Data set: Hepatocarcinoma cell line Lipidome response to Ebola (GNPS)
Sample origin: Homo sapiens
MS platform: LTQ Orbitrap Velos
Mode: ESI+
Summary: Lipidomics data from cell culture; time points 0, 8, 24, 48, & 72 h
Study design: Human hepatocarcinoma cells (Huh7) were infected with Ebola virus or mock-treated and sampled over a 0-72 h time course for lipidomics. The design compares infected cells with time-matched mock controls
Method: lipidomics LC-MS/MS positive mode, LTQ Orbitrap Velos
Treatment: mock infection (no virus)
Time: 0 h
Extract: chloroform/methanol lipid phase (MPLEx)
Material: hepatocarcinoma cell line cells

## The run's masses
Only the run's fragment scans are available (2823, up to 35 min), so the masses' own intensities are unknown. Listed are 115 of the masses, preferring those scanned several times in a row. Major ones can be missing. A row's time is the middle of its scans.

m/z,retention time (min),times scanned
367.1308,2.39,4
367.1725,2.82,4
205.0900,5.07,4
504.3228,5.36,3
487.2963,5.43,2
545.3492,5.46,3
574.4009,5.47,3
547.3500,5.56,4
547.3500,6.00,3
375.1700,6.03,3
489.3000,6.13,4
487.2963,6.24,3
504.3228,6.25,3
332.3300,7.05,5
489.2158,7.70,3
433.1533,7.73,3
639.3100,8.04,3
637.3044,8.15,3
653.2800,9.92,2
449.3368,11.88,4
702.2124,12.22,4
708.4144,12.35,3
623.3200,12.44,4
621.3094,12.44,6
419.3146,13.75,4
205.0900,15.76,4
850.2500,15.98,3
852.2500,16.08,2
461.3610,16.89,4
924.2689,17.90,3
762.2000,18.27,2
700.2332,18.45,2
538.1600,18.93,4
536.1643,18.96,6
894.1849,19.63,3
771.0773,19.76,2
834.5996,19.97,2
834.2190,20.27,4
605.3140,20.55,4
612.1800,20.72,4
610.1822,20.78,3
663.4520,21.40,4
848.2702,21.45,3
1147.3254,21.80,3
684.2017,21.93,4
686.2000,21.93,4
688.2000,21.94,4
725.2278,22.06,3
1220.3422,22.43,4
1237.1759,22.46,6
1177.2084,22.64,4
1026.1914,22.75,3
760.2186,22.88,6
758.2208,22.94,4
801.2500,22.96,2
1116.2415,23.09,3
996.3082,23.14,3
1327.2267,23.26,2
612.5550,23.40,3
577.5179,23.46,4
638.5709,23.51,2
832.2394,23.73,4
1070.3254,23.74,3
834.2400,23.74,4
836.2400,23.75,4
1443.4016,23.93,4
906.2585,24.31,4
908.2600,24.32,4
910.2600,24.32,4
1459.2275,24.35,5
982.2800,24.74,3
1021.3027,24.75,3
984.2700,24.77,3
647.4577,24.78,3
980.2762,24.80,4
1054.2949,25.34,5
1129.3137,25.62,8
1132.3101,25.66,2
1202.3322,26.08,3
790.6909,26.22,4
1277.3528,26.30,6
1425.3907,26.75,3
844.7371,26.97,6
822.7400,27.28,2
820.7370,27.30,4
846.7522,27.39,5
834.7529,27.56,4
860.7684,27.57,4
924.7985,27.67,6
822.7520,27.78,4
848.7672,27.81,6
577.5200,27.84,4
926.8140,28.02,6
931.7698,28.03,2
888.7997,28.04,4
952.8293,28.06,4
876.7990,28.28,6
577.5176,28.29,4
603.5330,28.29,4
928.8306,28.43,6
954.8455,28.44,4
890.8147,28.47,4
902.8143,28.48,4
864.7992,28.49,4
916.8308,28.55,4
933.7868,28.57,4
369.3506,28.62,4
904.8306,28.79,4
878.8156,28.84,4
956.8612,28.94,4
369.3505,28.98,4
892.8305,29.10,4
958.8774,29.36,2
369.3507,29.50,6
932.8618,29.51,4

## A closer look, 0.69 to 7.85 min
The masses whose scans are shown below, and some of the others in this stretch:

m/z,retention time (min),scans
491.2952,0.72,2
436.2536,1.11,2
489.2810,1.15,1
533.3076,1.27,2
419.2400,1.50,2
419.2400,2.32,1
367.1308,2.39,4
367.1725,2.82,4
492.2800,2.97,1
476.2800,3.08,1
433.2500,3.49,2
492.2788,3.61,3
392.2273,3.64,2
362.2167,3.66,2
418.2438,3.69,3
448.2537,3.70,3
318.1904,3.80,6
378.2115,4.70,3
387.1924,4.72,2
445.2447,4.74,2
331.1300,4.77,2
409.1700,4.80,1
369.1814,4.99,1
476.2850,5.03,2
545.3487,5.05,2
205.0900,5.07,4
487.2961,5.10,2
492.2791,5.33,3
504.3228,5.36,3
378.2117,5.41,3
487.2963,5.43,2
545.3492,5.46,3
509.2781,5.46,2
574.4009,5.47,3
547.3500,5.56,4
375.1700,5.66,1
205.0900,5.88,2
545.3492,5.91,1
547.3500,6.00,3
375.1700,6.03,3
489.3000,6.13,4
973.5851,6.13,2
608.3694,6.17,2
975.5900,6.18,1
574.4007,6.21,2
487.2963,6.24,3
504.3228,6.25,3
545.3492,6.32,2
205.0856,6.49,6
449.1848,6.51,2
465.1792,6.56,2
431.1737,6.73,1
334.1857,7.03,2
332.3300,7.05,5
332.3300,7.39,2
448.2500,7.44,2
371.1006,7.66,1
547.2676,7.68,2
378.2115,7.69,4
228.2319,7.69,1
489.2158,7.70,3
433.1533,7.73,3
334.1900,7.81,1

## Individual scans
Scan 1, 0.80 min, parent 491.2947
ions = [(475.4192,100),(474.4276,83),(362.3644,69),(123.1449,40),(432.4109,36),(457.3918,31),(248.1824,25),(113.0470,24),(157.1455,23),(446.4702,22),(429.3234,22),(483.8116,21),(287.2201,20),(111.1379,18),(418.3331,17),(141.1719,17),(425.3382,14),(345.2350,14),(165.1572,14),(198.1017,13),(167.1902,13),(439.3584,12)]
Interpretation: Neutral losses: C12H20O10 to 167.1902. No formula scored well. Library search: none.

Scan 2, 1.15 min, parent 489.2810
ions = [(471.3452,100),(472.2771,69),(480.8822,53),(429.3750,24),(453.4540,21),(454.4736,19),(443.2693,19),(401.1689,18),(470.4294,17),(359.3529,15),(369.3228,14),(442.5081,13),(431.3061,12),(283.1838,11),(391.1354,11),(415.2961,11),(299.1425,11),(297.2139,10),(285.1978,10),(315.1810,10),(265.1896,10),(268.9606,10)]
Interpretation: Ion formula probably C26H42NaO7+. Much of the strong signal is not assigned to this ion.

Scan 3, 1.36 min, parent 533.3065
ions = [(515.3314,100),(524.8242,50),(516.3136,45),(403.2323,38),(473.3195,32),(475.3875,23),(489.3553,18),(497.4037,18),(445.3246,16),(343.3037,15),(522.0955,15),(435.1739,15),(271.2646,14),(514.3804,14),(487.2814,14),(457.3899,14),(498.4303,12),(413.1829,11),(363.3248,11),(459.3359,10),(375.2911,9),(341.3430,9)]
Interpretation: Ion formula probably C28H46NaO8+. A better scan would help confirm this. Much of the strong signal is not assigned to this ion.

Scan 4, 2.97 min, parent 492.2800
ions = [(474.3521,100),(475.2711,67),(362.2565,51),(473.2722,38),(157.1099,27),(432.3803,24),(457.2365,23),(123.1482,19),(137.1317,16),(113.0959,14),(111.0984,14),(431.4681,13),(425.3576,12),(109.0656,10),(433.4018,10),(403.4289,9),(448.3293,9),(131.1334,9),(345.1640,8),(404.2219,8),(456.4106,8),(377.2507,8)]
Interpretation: Ion formula probably C23H42NO10+. A better scan would help confirm this. Much of the strong signal is not assigned to this ion.

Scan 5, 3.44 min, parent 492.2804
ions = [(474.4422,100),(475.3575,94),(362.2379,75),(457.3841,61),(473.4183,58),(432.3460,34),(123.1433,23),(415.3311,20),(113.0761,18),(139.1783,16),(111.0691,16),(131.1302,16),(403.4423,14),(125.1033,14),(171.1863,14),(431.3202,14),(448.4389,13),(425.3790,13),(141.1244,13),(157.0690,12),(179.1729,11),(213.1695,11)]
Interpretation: Ion formula probably C23H42NO10+. A better scan would help confirm this. Much of the strong signal is not assigned to this ion.

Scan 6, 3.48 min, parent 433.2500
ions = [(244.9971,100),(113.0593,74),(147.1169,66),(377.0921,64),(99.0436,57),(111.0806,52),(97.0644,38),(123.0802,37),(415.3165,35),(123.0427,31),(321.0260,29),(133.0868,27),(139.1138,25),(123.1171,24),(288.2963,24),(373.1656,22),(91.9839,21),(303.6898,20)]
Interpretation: Low-mass fragments fit 147.1169 C11H15+, 123.0802 C8H11O+, 113.0593 C6H9O2+, 111.0806 C7H11O+, 97.0644 C6H9O+. No formula scored well. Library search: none.

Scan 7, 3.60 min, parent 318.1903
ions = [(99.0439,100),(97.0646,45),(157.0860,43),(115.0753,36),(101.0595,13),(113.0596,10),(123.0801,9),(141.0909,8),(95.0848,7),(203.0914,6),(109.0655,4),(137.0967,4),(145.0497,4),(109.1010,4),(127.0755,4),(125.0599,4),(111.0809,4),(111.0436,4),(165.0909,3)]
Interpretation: C15H28NO6+; most likely C15H24O6 as [M+NH4]+. No structure assigned.
Ranked candidates for C15H24O6 [M+NH4]+: CC=COC1C(C2COC(C)(C)O2)OC2OC(C)(C)OC21 (0.11); something else (0.89)

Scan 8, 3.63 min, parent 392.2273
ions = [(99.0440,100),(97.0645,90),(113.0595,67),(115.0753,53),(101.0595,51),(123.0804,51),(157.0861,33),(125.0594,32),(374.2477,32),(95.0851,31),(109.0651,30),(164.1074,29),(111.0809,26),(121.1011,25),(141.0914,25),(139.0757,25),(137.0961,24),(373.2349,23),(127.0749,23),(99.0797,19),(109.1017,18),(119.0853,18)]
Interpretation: Ion formula probably C18H34NO8+.

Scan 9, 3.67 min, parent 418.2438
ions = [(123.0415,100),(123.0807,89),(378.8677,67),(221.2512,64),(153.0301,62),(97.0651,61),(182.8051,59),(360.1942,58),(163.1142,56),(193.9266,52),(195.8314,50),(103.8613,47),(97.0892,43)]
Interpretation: Ion formula probably C20H36NO8+. A better scan would help confirm this. Much of the strong signal is not assigned to this ion.

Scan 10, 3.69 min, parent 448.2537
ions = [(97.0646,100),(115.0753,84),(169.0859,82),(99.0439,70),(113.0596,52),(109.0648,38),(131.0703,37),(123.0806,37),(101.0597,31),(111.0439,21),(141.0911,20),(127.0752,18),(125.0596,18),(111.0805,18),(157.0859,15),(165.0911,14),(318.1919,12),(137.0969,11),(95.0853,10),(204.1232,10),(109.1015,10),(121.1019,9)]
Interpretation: Ion formula probably C21H38NO9+.

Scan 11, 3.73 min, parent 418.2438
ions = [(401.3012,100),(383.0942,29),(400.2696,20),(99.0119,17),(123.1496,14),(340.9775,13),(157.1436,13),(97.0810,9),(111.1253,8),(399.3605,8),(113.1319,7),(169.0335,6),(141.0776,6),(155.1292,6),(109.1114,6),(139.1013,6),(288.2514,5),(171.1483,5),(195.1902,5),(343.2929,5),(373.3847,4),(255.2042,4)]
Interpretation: Low-mass fragments fit 155.1292 C7H15N4+, 113.1319 C8H17+. No formula scored well. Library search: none.

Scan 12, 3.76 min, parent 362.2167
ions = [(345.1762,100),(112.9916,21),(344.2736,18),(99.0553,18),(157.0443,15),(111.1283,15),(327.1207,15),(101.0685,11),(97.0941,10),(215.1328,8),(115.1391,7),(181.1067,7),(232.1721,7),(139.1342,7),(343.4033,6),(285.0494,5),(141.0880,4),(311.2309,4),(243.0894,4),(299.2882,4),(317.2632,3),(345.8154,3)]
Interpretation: The ion is C17H32NO7+. A better scan would help confirm this.

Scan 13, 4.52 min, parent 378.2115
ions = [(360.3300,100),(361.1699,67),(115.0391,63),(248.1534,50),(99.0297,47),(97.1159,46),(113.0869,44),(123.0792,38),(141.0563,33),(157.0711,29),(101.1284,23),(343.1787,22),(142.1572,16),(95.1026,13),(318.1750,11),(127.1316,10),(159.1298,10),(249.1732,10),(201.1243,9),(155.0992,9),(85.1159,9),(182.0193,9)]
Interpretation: Low-mass fragments fit 115.0391 C5H7O3+. No formula scored well. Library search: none.

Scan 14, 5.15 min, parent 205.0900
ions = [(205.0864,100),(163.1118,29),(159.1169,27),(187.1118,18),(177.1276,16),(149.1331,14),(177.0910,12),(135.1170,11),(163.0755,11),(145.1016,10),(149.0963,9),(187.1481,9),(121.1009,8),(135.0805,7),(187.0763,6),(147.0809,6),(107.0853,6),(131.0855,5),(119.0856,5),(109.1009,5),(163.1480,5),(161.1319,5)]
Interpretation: Low-mass fragments fit 131.0855 C10H11+, 109.1009 C8H13+. No formula scored well. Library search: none.

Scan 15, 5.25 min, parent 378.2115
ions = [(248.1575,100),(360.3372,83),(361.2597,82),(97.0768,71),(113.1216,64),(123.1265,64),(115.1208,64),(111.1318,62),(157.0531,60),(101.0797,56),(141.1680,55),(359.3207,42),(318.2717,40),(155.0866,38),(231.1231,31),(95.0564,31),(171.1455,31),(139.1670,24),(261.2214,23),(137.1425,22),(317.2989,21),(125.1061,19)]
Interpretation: No formula scored well. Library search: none.

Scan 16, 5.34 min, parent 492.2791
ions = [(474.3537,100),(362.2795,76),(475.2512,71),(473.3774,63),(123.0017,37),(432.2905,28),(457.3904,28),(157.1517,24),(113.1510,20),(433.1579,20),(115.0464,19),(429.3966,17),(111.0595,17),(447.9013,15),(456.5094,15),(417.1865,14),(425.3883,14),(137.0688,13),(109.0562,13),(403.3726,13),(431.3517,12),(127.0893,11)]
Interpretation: The ion is C23H42NO10+. A better scan would help confirm this. Much of the strong signal is not assigned to this ion.

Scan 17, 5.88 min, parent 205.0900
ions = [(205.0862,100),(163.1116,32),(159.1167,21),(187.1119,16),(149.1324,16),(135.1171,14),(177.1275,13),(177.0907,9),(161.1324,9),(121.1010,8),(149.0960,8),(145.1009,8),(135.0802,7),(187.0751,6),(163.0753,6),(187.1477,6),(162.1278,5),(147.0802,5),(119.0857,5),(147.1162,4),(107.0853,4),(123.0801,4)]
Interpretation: Low-mass fragments fit 159.1167 C12H15+, 145.1009 C11H13+. No formula scored well. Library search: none.

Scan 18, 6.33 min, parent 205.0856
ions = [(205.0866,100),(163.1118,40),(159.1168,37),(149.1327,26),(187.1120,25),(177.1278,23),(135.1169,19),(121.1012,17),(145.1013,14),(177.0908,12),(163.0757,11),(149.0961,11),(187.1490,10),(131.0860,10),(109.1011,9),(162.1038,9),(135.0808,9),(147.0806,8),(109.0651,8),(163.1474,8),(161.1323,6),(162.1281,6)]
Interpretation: Neutral losses: CO to 177.0908, C2H2O to 163.0757, C2H2O3 to 131.0860. Ion formula probably C12H13O3+. A better scan would help confirm this.

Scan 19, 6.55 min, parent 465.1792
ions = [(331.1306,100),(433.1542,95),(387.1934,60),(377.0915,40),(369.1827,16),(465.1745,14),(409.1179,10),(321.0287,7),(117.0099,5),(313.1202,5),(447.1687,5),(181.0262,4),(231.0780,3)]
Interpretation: Neutral losses: CH4O to 433.1542, C4H8 to 409.1179. Formula candidates: C20H35O8P2+ 0.82. Top candidate: [M+H]+ of C20H34O8P2. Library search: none.

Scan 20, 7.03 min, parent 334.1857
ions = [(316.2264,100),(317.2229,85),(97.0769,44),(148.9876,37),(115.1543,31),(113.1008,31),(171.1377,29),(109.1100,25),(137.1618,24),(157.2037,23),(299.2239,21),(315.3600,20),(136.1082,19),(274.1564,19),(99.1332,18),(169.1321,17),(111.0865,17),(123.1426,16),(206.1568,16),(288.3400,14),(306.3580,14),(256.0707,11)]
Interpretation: Low-mass fragments fit 171.1377 C10H19O2+. No formula scored well. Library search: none.

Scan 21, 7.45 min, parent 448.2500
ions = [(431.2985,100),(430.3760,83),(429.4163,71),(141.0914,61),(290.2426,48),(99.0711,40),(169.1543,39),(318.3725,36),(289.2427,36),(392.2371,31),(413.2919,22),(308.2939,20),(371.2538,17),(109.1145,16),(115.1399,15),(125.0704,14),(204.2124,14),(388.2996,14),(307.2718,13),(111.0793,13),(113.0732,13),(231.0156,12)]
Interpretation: Low-mass fragments fit 141.0914 C8H13O2+. No formula scored well. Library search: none.

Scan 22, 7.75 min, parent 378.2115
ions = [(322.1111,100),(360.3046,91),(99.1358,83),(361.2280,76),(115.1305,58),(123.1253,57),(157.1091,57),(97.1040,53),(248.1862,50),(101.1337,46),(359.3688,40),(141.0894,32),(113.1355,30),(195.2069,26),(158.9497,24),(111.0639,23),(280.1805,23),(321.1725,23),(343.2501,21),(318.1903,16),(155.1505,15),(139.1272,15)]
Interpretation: Neutral losses: C2H4O2 to 318.1903. No formula scored well. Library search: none.

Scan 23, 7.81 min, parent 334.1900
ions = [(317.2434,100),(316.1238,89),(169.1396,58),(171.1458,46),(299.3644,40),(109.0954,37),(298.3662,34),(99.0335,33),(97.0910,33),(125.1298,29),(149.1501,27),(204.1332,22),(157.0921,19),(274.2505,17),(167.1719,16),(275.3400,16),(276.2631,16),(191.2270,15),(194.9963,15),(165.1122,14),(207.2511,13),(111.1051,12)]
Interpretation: No formula scored well. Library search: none.

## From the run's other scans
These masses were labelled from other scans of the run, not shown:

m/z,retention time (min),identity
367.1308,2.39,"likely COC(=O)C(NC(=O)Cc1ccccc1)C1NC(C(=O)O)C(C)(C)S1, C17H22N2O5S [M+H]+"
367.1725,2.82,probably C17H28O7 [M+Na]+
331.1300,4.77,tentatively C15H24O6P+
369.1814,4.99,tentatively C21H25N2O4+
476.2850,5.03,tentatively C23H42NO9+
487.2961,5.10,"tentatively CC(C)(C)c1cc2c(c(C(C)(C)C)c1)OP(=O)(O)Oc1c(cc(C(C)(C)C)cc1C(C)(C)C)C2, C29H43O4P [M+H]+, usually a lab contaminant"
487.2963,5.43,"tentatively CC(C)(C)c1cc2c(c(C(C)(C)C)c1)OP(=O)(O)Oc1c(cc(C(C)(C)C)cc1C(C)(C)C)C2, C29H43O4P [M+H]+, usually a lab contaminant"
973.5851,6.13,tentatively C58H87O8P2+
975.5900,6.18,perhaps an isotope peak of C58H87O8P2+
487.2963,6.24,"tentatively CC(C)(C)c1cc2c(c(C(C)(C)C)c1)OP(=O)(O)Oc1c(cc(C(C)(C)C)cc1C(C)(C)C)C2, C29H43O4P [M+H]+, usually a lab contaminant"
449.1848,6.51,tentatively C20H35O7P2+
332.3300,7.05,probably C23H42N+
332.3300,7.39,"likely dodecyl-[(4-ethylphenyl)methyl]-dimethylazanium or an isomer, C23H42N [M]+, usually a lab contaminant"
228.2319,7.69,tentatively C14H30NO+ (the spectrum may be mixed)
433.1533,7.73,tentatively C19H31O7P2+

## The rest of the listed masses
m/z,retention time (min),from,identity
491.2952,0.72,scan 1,unknown
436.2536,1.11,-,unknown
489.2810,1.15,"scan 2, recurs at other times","tentatively C26H42NaO7+ (the spectrum may be mixed) (perhaps background, or a peak's tail)"
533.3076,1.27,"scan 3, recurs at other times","tentatively C28H46NaO8+ (the spectrum may be mixed) (perhaps background, or a peak's tail)"
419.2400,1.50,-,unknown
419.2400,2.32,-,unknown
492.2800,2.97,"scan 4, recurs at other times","tentatively C23H42NO10+ (the spectrum may be mixed) (perhaps background, or a peak's tail)"
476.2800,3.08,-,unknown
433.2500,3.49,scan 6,unknown
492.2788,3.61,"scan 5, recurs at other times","tentatively C23H42NO10+ (the spectrum may be mixed) (perhaps background, or a peak's tail)"
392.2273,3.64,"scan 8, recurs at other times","tentatively C18H34NO8+ (perhaps background, or a peak's tail)"
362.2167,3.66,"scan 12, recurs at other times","probably C17H32NO7+ (perhaps background, or a peak's tail)"
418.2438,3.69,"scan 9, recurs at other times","tentatively C20H36NO8+ (the spectrum may be mixed) (perhaps background, or a peak's tail)"
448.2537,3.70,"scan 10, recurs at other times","tentatively C21H38NO9+ (perhaps background, or a peak's tail)"
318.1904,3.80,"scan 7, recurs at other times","probably C15H24O6 [M+NH4]+ (perhaps background, or a peak's tail)"
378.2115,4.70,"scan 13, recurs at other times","unknown (perhaps background, or a peak's tail)"
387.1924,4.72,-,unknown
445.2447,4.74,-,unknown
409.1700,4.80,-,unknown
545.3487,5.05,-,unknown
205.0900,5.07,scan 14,unknown
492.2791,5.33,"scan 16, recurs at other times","probably C23H42NO10+ (the spectrum may be mixed) (perhaps background, or a peak's tail)"
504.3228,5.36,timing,"probably [M+NH4]+ of the molecule that gives 487.2963 (C29H43O4P), usually a lab contaminant"
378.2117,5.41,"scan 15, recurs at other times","unknown (perhaps background, or a peak's tail)"
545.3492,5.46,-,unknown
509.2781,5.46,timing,"probably [M+Na]+ of the molecule that gives 487.2963 (C29H43O4P), usually a lab contaminant"
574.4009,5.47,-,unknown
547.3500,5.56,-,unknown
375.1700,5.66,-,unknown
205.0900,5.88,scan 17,unknown
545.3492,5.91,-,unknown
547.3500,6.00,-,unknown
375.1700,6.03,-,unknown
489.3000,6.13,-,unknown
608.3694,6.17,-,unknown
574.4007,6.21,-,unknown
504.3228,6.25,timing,"probably [M+NH4]+ of the molecule that gives 487.2963 (C29H43O4P), usually a lab contaminant"
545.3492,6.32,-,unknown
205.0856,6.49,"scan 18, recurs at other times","tentatively C12H13O3+ (perhaps background, or a peak's tail)"
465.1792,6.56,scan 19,unknown
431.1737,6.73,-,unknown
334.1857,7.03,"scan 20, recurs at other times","unknown (perhaps background, or a peak's tail)"
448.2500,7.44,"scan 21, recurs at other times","unknown (perhaps background, or a peak's tail)"
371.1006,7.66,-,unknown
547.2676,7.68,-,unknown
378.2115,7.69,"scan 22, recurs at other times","unknown (perhaps background, or a peak's tail)"
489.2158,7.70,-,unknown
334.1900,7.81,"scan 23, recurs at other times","unknown (perhaps background, or a peak's tail)"

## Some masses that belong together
- At 5.43 min, 3 masses probably come from one molecule, tentatively CC(C)(C)c1cc2c(c(C(C)(C)C)c1)OP(=O)(O)Oc1c(cc(C(C)(C)C)cc1C(C)(C)C)C2 (C29H43O4P), usually a lab contaminant: 487.2963 [M+H]+, 509.2781 [M+Na]+ and 504.3228 [M+NH4]+.
- At 6.24 min, 2 masses probably come from one molecule, tentatively CC(C)(C)c1cc2c(c(C(C)(C)C)c1)OP(=O)(O)Oc1c(cc(C(C)(C)C)cc1C(C)(C)C)C2 (C29H43O4P), usually a lab contaminant: 487.2963 [M+H]+ and 504.3228 [M+NH4]+.